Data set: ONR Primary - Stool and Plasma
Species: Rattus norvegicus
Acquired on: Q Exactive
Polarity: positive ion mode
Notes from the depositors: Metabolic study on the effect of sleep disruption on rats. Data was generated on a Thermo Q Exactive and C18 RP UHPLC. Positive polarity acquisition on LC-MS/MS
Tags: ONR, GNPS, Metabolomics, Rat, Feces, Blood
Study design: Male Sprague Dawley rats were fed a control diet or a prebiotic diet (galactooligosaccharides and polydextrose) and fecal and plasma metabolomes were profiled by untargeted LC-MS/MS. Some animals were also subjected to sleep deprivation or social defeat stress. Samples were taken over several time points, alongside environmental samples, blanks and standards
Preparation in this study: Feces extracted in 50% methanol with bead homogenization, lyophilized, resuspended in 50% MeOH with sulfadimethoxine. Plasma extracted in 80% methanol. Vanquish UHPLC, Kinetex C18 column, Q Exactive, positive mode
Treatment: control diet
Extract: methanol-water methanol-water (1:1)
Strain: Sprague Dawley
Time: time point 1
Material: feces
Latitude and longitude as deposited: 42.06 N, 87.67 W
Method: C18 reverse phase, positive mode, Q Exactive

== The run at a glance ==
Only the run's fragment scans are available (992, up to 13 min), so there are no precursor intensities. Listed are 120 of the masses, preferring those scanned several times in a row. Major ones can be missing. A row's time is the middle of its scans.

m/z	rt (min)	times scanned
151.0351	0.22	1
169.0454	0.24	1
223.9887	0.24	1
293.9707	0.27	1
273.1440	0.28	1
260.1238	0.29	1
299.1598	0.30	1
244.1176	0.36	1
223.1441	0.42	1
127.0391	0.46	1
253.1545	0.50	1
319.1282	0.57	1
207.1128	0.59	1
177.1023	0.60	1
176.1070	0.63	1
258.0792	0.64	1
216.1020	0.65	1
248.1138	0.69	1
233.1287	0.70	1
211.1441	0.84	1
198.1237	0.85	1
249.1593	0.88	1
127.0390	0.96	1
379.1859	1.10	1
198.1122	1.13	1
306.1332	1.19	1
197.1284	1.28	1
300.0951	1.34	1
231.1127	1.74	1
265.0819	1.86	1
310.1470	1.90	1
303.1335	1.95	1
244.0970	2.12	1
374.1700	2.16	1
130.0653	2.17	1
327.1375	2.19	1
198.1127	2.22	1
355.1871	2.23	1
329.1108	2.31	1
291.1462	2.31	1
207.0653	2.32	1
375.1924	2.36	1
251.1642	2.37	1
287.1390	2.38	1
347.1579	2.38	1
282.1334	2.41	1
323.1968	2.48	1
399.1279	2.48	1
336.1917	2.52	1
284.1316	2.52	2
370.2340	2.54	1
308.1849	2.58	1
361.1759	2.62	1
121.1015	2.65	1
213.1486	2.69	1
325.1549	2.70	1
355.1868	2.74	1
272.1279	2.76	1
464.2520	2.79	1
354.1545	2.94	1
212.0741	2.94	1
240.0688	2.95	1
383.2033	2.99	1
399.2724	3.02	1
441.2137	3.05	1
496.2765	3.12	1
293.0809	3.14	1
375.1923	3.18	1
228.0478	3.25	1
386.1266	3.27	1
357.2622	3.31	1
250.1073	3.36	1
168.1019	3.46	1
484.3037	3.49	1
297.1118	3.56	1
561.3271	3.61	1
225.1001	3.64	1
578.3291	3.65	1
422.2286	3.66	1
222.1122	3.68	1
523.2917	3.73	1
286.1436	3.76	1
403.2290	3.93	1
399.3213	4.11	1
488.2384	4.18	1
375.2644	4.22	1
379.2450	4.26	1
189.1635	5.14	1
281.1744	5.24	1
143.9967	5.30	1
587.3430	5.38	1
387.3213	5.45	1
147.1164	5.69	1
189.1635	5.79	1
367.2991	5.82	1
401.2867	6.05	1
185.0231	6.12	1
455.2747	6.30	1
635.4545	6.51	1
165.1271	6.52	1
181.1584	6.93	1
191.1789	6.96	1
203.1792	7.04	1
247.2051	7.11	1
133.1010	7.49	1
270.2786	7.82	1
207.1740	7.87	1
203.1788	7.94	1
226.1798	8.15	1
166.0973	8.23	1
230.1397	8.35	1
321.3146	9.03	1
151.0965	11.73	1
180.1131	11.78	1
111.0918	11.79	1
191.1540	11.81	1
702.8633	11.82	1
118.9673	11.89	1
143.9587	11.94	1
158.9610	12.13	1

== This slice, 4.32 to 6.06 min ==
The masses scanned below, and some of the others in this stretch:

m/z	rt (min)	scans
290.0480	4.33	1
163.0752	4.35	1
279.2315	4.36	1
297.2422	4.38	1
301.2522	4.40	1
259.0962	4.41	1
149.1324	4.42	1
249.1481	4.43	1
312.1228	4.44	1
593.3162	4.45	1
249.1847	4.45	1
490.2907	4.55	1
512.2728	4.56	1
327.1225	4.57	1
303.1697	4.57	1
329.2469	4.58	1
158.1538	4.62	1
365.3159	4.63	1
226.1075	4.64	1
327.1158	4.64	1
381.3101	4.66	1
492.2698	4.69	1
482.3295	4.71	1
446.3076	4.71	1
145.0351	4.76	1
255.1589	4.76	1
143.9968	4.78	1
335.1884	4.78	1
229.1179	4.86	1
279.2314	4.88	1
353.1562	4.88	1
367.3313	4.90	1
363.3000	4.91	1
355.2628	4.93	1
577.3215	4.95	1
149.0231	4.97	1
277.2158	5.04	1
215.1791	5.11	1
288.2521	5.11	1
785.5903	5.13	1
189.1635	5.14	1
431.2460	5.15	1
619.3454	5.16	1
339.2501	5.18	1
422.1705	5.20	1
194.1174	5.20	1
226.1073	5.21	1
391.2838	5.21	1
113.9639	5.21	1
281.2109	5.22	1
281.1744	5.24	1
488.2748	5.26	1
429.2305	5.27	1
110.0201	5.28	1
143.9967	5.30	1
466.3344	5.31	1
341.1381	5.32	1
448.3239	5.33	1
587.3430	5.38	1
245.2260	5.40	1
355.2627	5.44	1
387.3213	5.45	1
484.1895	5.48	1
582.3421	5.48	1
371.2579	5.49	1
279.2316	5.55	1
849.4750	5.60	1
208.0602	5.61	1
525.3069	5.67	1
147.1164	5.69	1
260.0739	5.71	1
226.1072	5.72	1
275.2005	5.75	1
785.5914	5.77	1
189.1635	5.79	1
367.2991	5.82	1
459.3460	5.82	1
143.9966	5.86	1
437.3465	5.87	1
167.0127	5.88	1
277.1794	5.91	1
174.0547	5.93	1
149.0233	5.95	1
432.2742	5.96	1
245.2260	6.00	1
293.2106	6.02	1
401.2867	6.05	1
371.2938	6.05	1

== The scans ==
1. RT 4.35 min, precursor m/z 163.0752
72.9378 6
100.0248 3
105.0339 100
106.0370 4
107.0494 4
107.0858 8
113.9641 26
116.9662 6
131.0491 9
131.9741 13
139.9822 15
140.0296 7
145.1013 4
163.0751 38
Composition C10H11O2+; not identified further. Estimated probability 0.94.
Candidates, with the chance of each: 3-hydroxypropyl benzoate, O=C(OCCCO)c1ccccc1 as [M+H-H2O]+ 5%; Benzoylacetone, CC(=O)CC(=O)c1ccccc1 as [M+H]+ 5%; Allyl benzoate, C=CCOC(=O)c1ccccc1 as [M+H]+ 4%; not listed 86%
Annotated peaks: 105.0339 C7H5O+; 107.0858 C8H11+; 131.0491 C9H7O+; 163.0751 precursor

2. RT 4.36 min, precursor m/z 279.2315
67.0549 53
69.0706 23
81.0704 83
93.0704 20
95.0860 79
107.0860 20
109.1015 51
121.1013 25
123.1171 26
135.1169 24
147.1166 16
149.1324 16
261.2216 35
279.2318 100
Composition C18H31O2+; not identified further. Estimated probability 1.00. Class: Fatty Acyls.
Annotated peaks: 67.0549 C5H7+; 69.0706 C5H9+; 81.0704 C6H9+; 93.0704 C7H9+; 95.0860 C7H11+; 107.0860 C8H11+; 109.1015 C8H13+; 121.1013 C9H13+; 123.1171 C9H15+; 135.1169 C10H15+; 147.1166 C11H15+; 149.1324 C11H17+; 261.2216 C18H29O+; 279.2318 precursor

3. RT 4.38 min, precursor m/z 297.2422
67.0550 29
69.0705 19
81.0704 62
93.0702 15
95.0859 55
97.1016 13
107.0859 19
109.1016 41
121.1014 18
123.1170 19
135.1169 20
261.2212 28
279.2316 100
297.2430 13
Composition C18H33O3+; not identified further. Estimated probability 1.00.
Annotated peaks: 67.0550 C5H7+; 69.0705 C5H9+; 81.0704 C6H9+; 93.0702 C7H9+; 95.0859 C7H11+; 97.1016 C7H13+; 107.0859 C8H11+; 109.1016 C8H13+; 121.1014 C9H13+; 123.1170 C9H15+; 135.1169 C10H15+; 261.2212 C18H29O+; 279.2316 C18H31O2+; 297.2430 precursor

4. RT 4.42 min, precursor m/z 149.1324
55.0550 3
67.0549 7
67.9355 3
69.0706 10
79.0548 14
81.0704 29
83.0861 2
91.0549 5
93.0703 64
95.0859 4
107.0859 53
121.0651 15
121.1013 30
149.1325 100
Composition C11H17+; not identified further. Estimated probability 1.00.
Annotated peaks: 55.0550 C4H7+; 67.0549 C5H7+; 69.0706 C5H9+; 79.0548 C6H7+; 81.0704 C6H9+; 91.0549 C7H7+; 93.0703 C7H9+; 95.0859 C7H11+; 107.0859 C8H11+; 121.1013 C9H13+; 149.1325 precursor

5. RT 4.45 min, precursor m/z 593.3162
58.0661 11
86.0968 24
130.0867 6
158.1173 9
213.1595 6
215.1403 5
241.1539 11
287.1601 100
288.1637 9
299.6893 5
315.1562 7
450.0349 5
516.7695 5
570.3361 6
By mass alone: 130.0867 C6H12NO2+, 86.0968 C5H12N+. No formula scored well. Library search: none.

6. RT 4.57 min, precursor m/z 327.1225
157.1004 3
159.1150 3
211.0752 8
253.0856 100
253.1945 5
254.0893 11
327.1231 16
Likely formula C19H18O5 ([M+H]+, ion C19H19O5+). Estimated probability 0.80.
Annotated peaks: 211.0752 C14H11O2+; 253.0856 C16H13O3+; 327.1231 precursor

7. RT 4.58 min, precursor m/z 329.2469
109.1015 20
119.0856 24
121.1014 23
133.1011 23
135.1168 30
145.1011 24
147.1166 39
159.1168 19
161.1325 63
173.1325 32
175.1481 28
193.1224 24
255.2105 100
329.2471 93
Composition C22H33O2+; not identified further. Estimated probability 1.00. Class: Steroids and steroid derivatives.
Annotated peaks: 109.1015 C8H13+; 119.0856 C9H11+; 121.1014 C9H13+; 133.1011 C10H13+; 135.1168 C10H15+; 145.1011 C11H13+; 147.1166 C11H15+; 159.1168 C12H15+; 161.1325 C12H17+; 173.1325 C13H17+; 175.1481 C13H19+; 193.1224 C12H17O2+; 255.2105 C19H27+; 329.2471 precursor

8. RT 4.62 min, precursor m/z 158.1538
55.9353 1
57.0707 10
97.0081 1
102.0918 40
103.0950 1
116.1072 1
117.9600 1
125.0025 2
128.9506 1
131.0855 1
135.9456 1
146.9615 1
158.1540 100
Likely formula C9H19NO ([M+H]+, ion C9H20NO+). Estimated probability 0.98.
Annotated peaks: 57.0707 C4H9+; 102.0918 C5H12NO+; 158.1540 precursor

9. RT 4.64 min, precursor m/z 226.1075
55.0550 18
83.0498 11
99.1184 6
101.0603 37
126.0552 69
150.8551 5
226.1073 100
Tentative composition C11H16NO4+. Estimated probability 0.63.
Candidates for C11H15NO4 [M+H]+, with the chance of each: 5-(3-hydroxy-2-methyl-4-oxo-1-pyridinyl)pentanoic acid, Cc1c(O)c(=O)ccn1CCCCC(=O)O 19%; not listed 81%
Annotated peaks: 55.0550 C4H7+; 83.0498 C5H7O+; 101.0603 C5H9O2+; 126.0552 C6H8NO2+; 226.1073 precursor

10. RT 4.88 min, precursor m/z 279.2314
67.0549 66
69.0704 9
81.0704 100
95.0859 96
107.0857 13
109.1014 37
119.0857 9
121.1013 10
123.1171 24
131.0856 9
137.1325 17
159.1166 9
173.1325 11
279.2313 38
Composition C18H31O2+; not identified further. Estimated probability 1.00. Class: Fatty Acyls.
Annotated peaks: 67.0549 C5H7+; 69.0704 C5H9+; 81.0704 C6H9+; 95.0859 C7H11+; 107.0857 C8H11+; 109.1014 C8H13+; 119.0857 C9H11+; 121.1013 C9H13+; 123.1171 C9H15+; 131.0856 C10H11+; 137.1325 C10H17+; 279.2313 precursor

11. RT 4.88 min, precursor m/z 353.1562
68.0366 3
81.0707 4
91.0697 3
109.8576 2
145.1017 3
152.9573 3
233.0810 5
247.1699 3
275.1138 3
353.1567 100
[M+Na]+ of C16H26O7; best candidate, uncertain: Tetraethylene glycol dimethacrylate, C=C(C)C(=O)OCCOCCOCCOCCOC(=O)C(=C)C. Another ion of the same compound would help confirm this. Estimated probability 0.59.
Annotated peaks: 81.0707 C6H9+; 145.1017 C11H13+; 233.0810 C13H13O4+; 275.1138 C12H19O7+; 353.1567 precursor

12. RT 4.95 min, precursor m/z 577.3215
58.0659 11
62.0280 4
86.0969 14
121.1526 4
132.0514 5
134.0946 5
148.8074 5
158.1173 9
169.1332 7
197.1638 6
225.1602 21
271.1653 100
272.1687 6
By mass alone: 86.0969 C5H12N+, 58.0659 C3H8N+. No formula scored well. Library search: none.

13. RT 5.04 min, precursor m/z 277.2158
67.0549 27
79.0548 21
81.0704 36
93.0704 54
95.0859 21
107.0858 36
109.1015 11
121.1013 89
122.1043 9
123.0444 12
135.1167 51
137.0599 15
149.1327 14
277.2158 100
Composition C18H29O2+; not identified further. Estimated probability 1.00. Class: Fatty Acyls.
Annotated peaks: 67.0549 C5H7+; 79.0548 C6H7+; 81.0704 C6H9+; 93.0704 C7H9+; 95.0859 C7H11+; 107.0858 C8H11+; 109.1015 C8H13+; 121.1013 C9H13+; 123.0444 C7H7O2+; 135.1167 C10H15+; 137.0599 C8H9O2+; 149.1327 C11H17+; 277.2158 precursor

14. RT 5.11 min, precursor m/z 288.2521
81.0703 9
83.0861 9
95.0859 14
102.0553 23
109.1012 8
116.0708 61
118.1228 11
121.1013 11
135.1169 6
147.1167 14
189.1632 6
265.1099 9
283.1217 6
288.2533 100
Likely 2-(dodecylamino)-3-hydroxybutanoic acid, CCCCCCCCCCCCNC(C(=O)O)C(C)O or a close isomer (C16H33NO3, [M+H]+). A better scan would help confirm this. Estimated probability 0.72.
Candidates for C16H33NO3 [M+H]+, with the chance of each: 2-(dodecylamino)-3-hydroxybutanoic acid, CCCCCCCCCCCCNC(C(=O)O)C(C)O 29%; 3-[2-hydroxydodecyl(methyl)amino]propanoic acid, CCCCCCCCCCC(O)CN(C)CCC(=O)O 5%; not listed 66%
Annotated peaks: 81.0703 C6H9+; 83.0861 C6H11+; 95.0859 C7H11+; 102.0553 C4H8NO2+; 109.1012 C8H13+; 116.0708 C5H10NO2+; 118.1228 C6H16NO+; 121.1013 C9H13+; 135.1169 C10H15+; 147.1167 C11H15+; 189.1632 C14H21+; 288.2533 precursor

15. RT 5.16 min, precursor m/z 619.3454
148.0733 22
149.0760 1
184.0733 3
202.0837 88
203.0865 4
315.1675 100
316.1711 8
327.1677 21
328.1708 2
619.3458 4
Likely Stercobilinogen, CCC1C(=O)NC(Cc2[nH]c(Cc3[nH]c(CC4NC(=O)C(C)C4CC)c(C)c3CCC(=O)O)c(CCC(=O)O)c2C)C1C (C33H48N4O6, [M+Na]+). Estimated probability 0.77.
Candidates for C33H48N4O6 [M+Na]+, with the chance of each: Stercobilinogen, CCC1C(=O)NC(Cc2[nH]c(Cc3[nH]c(CC4NC(=O)C(C)C4CC)c(C)c3CCC(=O)O)c(CCC(=O)O)c2C)C1C 77%; not listed 23%
Annotated peaks: 148.0733 C7H11NNaO+; 202.0837 C10H13NNaO2+; 619.3458 precursor

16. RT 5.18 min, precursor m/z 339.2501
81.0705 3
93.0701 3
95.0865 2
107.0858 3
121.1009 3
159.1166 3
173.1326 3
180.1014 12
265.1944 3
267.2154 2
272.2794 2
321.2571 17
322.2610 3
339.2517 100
Tentative composition C18H36NaO4+. This spectrum alone may not be enough to confirm it.

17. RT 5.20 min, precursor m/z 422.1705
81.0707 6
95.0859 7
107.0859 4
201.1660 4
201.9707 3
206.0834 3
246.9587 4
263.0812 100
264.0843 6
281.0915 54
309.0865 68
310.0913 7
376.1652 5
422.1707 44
Likely formula C23H23N3O5 ([M+H]+, ion C23H24N3O5+). Estimated probability 0.88.
Candidates for C23H23N3O5 [M+H]+, with the chance of each: CC(C)CC(NC(=O)c1cc2c([nH]c3ccccc32)c(-c2ccc(CO)o2)n1)C(=O)O (in silico) 11%; CCC(C)C(NC(=O)c1cc2c([nH]c3ccccc32)c(-c2ccc(CO)o2)n1)C(=O)O (in silico) 8%; not listed 81%
Annotated peaks: 81.0707 C6H9+; 95.0859 C7H11+; 107.0859 C8H11+; 263.0812 C16H11N2O2+; 281.0915 C16H13N2O3+; 309.0865 C17H13N2O4+; 376.1652 C22H22N3O3+; 422.1707 precursor

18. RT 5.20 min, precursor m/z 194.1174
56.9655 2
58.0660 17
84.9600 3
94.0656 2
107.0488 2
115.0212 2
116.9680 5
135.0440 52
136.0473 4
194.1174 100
[M]+ of C11H16NO2; best candidate, uncertain: (4-carboxyphenyl)methyl-trimethylazanium, C[N+](C)(C)Cc1ccc(C(=O)O)cc1. Estimated probability 0.56.
Candidates for C11H16NO2 [M]+, with the chance of each: (4-carboxyphenyl)methyl-trimethylazanium, C[N+](C)(C)Cc1ccc(C(=O)O)cc1 56%; (3-carboxyphenyl)methyl-trimethylazanium, C[N+](C)(C)Cc1cccc(C(=O)O)c1 6%; not listed 38%
Annotated peaks: 58.0660 C3H8N+; 107.0488 C7H7O+; 135.0440 C8H7O2+; 194.1174 precursor

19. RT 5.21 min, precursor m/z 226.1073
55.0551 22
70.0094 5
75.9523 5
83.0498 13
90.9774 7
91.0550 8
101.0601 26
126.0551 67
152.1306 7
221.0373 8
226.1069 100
Tentative composition C11H16NO4+. Estimated probability 0.63.
Candidates for C11H15NO4 [M+H]+, with the chance of each: 5-(3-hydroxy-2-methyl-4-oxo-1-pyridinyl)pentanoic acid, Cc1c(O)c(=O)ccn1CCCCC(=O)O 19%; not listed 81%
Annotated peaks: 55.0551 C4H7+; 83.0498 C5H7O+; 91.0550 C7H7+; 101.0601 C5H9O2+; 126.0551 C6H8NO2+; 226.1069 precursor

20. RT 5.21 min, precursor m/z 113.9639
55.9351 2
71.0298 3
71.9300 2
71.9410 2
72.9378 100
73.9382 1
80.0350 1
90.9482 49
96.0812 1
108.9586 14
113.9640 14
Likely iron adduct ion: FeC2H4NO+. Estimated probability 0.97.

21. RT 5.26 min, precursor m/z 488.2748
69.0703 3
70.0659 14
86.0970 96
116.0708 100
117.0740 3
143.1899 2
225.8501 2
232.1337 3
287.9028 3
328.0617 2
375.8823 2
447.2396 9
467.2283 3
Likely formula C26H37N3O6 ([M+H]+, ion C26H38N3O6+). Estimated probability 0.80. Class: Carboxylic acids and derivatives.
Candidates for C26H37N3O6 [M+H]+, with the chance of each: CCC(C)C(NC(=O)C(=O)Cc1ccccc1)C(=O)NC(C(=O)N1CCCC1C(=O)O)C(C)CC (in silico) 9%; CCC(C)C(NC(=O)C(CC(C)C)NC(=O)C(=O)Cc1ccccc1)C(=O)N1CCCC1C(=O)O (in silico) 3%; not listed 88%
Annotated peaks: 70.0659 C4H8N+; 86.0970 C5H12N+; 116.0708 C5H10NO2+

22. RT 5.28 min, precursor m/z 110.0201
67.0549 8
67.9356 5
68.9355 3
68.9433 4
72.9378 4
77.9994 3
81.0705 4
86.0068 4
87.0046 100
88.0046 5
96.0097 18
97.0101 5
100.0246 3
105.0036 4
Likely inorganic or metal-containing ion. A better scan would help confirm this. Estimated probability 0.90.

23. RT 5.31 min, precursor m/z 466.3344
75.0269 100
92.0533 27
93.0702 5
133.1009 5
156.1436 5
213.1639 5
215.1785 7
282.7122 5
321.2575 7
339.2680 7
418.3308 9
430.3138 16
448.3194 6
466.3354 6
Tentatively CSCCNC(=O)CCC(C)C1CCC2C3CCC4CC(O)CCC4(C)C3CC(O)C12C or a related isomer (C27H47NO3S, [M+H]+). Estimated probability 0.52. Class: Steroids and steroid derivatives.
Candidates for C27H47NO3S [M+H]+, with the chance of each: CSCCNC(=O)CCC(C)C1CCC2C3CCC4CC(O)CCC4(C)C3CC(O)C12C 31%; CSCCNC(=O)CCC(C)C1CCC2C3C(O)CC4CC(O)CCC4(C)C3CCC12C 19%; not listed 50%
Annotated peaks: 75.0269 C3H7S+; 92.0533 C3H10NS+; 93.0702 C7H9+; 133.1009 C10H13+; 213.1639 C16H21+; 321.2575 C24H33+; 339.2680 C24H35O+; 418.3308 C26H44NO3+; 430.3138 C27H44NOS+; 466.3354 precursor

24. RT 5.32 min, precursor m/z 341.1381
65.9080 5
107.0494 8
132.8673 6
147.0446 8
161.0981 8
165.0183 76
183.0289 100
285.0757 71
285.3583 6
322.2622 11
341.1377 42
Composition C20H21O5+; not identified further. Estimated probability 1.00. Class: Flavonoids.
Annotated peaks: 107.0494 C7H7O+; 147.0446 C9H7O2+; 165.0183 C8H5O4+; 183.0289 C8H7O5+; 285.0757 C16H13O5+; 341.1377 precursor

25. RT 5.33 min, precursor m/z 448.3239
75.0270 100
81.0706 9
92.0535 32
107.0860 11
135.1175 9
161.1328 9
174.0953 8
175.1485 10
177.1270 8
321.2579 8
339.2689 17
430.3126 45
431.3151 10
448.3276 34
Comes out with scan 23, and together they fit one molecule, C27H47NO3S, as [M+H]+ there and [M+H-H2O]+ here. The ion is then C27H46NO2S+.
Candidates for C27H47NO3S [M+H-H2O]+, with the chance of each: CSCCNC(=O)CCC(C)C1CCC2C3C(O)CC4CC(O)CCC4(C)C3CCC12C 41%; CSCCNC(=O)CCC(C)C1CCC2C3CCC4CC(O)CCC4(C)C3CC(O)C12C 5%; not listed 54%
Annotated peaks: 75.0270 C3H7S+; 81.0706 C6H9+; 92.0535 C3H10NS+; 107.0860 C8H11+; 135.1175 C10H15+; 161.1328 C12H17+; 174.0953 C8H16NOS+; 175.1485 C13H19+; 177.1270 C12H17O+; 321.2579 C24H33+; 339.2689 C24H35O+; 430.3126 C27H44NOS+; 448.3276 precursor

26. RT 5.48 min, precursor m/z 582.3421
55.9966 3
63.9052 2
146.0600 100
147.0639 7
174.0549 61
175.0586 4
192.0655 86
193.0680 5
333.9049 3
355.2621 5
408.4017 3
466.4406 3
Likely formula C34H47NO7 ([M+H]+, ion C34H48NO7+). Estimated probability 0.95. Class: Steroids and steroid derivatives.
Candidates for C34H47NO7 [M+H]+, with the chance of each: CC(CCC(=O)O)C1CCC2C3C(O)CC4CC(OC(=O)CC5C(=O)Nc6ccccc65)CCC4(C)C3CC(O)C12C (in silico) 17%; not listed 83%
Annotated peaks: 146.0600 C9H8NO+; 174.0549 C10H8NO2+; 192.0655 C10H10NO3+; 355.2621 C24H35O2+

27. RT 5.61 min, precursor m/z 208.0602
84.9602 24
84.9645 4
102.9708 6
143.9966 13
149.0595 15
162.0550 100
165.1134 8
Likely formula C10H9NO4 ([M+H]+, ion C10H10NO4+). Estimated probability 0.89.
Annotated peaks: 149.0595 C9H9O2+; 162.0550 C9H8NO2+

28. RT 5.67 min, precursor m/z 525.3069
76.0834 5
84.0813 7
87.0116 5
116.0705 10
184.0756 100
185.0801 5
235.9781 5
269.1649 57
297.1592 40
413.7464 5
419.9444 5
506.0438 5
By mass alone: 116.0705 C5H10NO2+, 84.0813 C5H10N+. Candidate ion formulas, none certain: C29H41N4O5+ 0.08. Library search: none.

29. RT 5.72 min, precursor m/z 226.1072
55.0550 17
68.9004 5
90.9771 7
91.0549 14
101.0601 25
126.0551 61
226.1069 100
Tentative composition C11H16NO4+. Estimated probability 0.63.
Candidates for C11H15NO4 [M+H]+, with the chance of each: 5-(3-hydroxy-2-methyl-4-oxo-1-pyridinyl)pentanoic acid, Cc1c(O)c(=O)ccn1CCCCC(=O)O 19%; not listed 81%
Annotated peaks: 55.0550 C4H7+; 91.0549 C7H7+; 101.0601 C5H9O2+; 126.0551 C6H8NO2+; 226.1069 precursor

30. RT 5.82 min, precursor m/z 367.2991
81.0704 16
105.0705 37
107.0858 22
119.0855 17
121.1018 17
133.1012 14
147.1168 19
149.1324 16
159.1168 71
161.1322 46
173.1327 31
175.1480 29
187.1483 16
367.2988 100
Composition C26H39O+; not identified further. Estimated probability 0.94.
Annotated peaks: 81.0704 C6H9+; 105.0705 C8H9+; 107.0858 C8H11+; 119.0855 C9H11+; 121.1018 C9H13+; 133.1012 C10H13+; 147.1168 C11H15+; 149.1324 C11H17+; 159.1168 C12H15+; 161.1322 C12H17+; 173.1327 C13H17+; 175.1480 C13H19+; 187.1483 C14H19+; 367.2988 precursor

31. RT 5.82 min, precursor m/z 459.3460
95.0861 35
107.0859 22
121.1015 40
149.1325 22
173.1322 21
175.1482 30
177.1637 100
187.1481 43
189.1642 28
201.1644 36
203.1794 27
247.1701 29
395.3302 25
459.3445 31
Likely formula C29H46O4 ([M+H]+, ion C29H47O4+). Estimated probability 0.96. Class: Prenol lipids.
Annotated peaks: 95.0861 C7H11+; 107.0859 C8H11+; 121.1015 C9H13+; 149.1325 C11H17+; 173.1322 C13H17+; 175.1482 C13H19+; 177.1637 C13H21+; 187.1481 C14H19+; 189.1642 C14H21+; 201.1644 C15H21+; 203.1794 C15H23+; 247.1701 C16H23O2+; 395.3302 C28H43O+; 459.3445 precursor

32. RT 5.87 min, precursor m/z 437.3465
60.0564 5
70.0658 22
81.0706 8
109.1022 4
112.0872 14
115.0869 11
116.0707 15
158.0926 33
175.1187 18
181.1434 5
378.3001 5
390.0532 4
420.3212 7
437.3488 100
Likely formula C24H44N4O3 ([M+H]+, ion C24H45N4O3+). Estimated probability 0.97. Class: Carboxylic acids and derivatives.
Annotated peaks: 70.0658 C4H8N+; 81.0706 C6H9+; 109.1022 C8H13+; 112.0872 C5H10N3+; 115.0869 C5H11N2O+; 116.0707 C5H10NO2+; 158.0926 C6H12N3O2+; 175.1187 C6H15N4O2+; 378.3001 C23H40NO3+; 420.3212 C24H42N3O3+; 437.3488 precursor

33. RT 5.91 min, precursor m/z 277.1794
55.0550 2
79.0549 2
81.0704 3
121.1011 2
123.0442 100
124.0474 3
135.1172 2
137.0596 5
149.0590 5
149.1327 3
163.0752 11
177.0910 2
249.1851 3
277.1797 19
Composition C17H25O3+; not identified further. Estimated probability 0.99.
Annotated peaks: 123.0442 C7H7O2+; 137.0596 C8H9O2+; 149.0590 C9H9O2+; 163.0752 C10H11O2+; 277.1797 precursor

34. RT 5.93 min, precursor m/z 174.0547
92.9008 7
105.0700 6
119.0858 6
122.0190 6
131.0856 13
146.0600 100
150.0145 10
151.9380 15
Tentative composition C10H8NO2+. This spectrum alone may not be enough to confirm it. Estimated probability 0.82.
Candidates, with the chance of each: (2-oxo-2,3-dihydro-1H-indol-3-yl)acetic acid, O=C(O)CC1C(O)=Nc2ccccc21 as [M+H-H2O]+ 13%; N-Phenylmaleimide, O=C1C=CC(=O)N1c1ccccc1 as [M+H]+ 6%; 2-quinolinecarboxylic acid, O=C(O)c1ccc2ccccc2n1 as [M+H]+ 3%; not listed 78%
Annotated peaks: 146.0600 C9H8NO+

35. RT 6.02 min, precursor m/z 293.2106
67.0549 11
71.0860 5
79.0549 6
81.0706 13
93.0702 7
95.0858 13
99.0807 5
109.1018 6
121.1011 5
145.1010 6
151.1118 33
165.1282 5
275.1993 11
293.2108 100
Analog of FA 18:4; mass difference +15.9949, +O. Likely C18H28O3, observed as [M+H]+. The scaffold is a hypothesis.
Annotated peaks: 67.0549 C5H7+; 71.0860 C5H11+; 79.0549 C6H7+; 81.0706 C6H9+; 93.0702 C7H9+; 95.0858 C7H11+; 99.0807 C6H11O+; 109.1018 C8H13+; 121.1011 C9H13+; 145.1010 C11H13+; 151.1118 C10H15O+; 165.1282 C11H17O+; 293.2108 precursor

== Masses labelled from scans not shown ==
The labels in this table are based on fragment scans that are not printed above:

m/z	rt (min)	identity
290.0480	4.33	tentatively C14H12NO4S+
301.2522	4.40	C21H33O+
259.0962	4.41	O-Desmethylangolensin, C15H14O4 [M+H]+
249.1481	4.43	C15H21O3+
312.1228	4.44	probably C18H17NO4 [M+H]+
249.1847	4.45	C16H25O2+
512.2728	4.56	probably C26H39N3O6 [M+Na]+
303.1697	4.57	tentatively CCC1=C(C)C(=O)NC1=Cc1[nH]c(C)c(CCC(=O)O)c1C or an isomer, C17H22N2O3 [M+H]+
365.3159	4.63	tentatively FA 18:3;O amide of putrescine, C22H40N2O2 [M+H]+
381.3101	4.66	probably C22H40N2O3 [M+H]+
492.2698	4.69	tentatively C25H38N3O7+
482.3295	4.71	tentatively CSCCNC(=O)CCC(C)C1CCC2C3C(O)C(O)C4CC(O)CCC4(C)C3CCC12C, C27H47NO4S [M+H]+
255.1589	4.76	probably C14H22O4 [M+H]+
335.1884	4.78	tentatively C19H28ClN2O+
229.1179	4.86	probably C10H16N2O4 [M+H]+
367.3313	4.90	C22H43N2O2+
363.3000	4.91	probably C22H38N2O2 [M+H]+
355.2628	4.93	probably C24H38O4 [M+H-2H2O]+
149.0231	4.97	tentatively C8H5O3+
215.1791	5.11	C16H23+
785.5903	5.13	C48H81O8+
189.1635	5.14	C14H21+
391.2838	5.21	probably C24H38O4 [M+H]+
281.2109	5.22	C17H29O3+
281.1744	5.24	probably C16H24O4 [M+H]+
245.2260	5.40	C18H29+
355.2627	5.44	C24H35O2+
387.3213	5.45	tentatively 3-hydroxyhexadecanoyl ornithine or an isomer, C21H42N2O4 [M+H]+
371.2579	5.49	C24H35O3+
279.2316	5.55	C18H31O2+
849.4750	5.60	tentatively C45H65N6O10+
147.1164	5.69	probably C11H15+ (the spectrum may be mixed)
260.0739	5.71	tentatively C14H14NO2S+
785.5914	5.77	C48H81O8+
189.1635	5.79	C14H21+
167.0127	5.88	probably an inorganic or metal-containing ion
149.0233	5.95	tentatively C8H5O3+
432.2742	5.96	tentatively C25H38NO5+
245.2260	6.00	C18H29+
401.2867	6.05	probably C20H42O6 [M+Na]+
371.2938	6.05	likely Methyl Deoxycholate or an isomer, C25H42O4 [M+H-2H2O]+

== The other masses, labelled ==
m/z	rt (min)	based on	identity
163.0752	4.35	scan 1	C10H11O2+
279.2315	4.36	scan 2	C18H31O2+
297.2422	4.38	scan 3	C18H33O3+
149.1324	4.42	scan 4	C11H17+
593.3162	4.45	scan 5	not assigned
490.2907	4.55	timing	probably [M+H]+ of the molecule that gives 512.2728 (C26H39N3O6)
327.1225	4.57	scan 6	probably C19H18O5 [M+H]+
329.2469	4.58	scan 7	C22H33O2+
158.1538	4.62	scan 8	probably C9H19NO [M+H]+
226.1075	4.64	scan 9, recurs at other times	tentatively C11H16NO4+ (perhaps background, or a peak's tail)
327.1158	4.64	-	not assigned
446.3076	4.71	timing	probably [M+H-2H2O]+ of the molecule that gives 482.3295 (C27H47NO4S)
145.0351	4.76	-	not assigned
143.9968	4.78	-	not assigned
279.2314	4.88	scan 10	C18H31O2+
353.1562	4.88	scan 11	tentatively Tetraethylene glycol dimethacrylate, C16H26O7 [M+Na]+, usually a lab contaminant
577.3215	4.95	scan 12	not assigned
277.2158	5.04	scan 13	C18H29O2+
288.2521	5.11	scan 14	likely 2-(dodecylamino)-3-hydroxybutanoic acid or an isomer, C16H33NO3 [M+H]+
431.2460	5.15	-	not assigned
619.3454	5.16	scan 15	likely Stercobilinogen, C33H48N4O6 [M+Na]+
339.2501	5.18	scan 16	tentatively C18H36NaO4+
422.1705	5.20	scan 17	probably C23H23N3O5 [M+H]+
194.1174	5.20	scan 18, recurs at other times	tentatively (4-carboxyphenyl)methyl-trimethylazanium, C11H16NO2 [M]+, usually a lab contaminant (perhaps background, or a peak's tail)
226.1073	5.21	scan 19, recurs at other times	tentatively C11H16NO4+ (perhaps background, or a peak's tail)
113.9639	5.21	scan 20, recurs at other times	probably an iron adduct ion (perhaps background, or a peak's tail)
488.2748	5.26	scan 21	probably C26H37N3O6 [M+H]+
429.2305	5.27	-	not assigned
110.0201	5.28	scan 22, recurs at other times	probably an inorganic or metal-containing ion (perhaps background, or a peak's tail)
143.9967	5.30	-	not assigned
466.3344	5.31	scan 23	tentatively CSCCNC(=O)CCC(C)C1CCC2C3CCC4CC(O)CCC4(C)C3CC(O)C12C or an isomer, C27H47NO3S [M+H]+
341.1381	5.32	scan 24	C20H21O5+
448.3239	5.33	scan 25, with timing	probably [M+H-H2O]+ of the molecule that gives 466.3344 (C27H47NO3S)
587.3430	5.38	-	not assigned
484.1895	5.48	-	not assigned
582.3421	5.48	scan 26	probably C34H47NO7 [M+H]+
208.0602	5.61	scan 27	probably C10H9NO4 [M+H]+
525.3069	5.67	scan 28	not assigned
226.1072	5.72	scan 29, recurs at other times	tentatively C11H16NO4+ (perhaps background, or a peak's tail)
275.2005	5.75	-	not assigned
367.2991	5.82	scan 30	C26H39O+
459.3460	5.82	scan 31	probably C29H46O4 [M+H]+
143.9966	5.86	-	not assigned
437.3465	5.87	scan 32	probably C24H44N4O3 [M+H]+
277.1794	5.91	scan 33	C17H25O3+
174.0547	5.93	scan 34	tentatively C10H8NO2+
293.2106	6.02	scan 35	probably C18H28O3 [M+H]+

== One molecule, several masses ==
- At 4.56 min, 2 masses probably come from one molecule, C26H39N3O6: 512.2728 [M+Na]+ and 490.2907 [M+H]+.
- At 4.71 min, 2 masses probably come from one molecule, tentatively CSCCNC(=O)CCC(C)C1CCC2C3C(O)C(O)C4CC(O)CCC4(C)C3CCC12C (C27H47NO4S): 482.3295 [M+H]+ and 446.3076 [M+H-2H2O]+.
- At 5.31 min, 2 masses probably come from one molecule, tentatively CSCCNC(=O)CCC(C)C1CCC2C3CCC4CC(O)CCC4(C)C3CC(O)C12C or an isomer (C27H47NO3S): 466.3344 [M+H]+ and 448.3239 [M+H-H2O]+.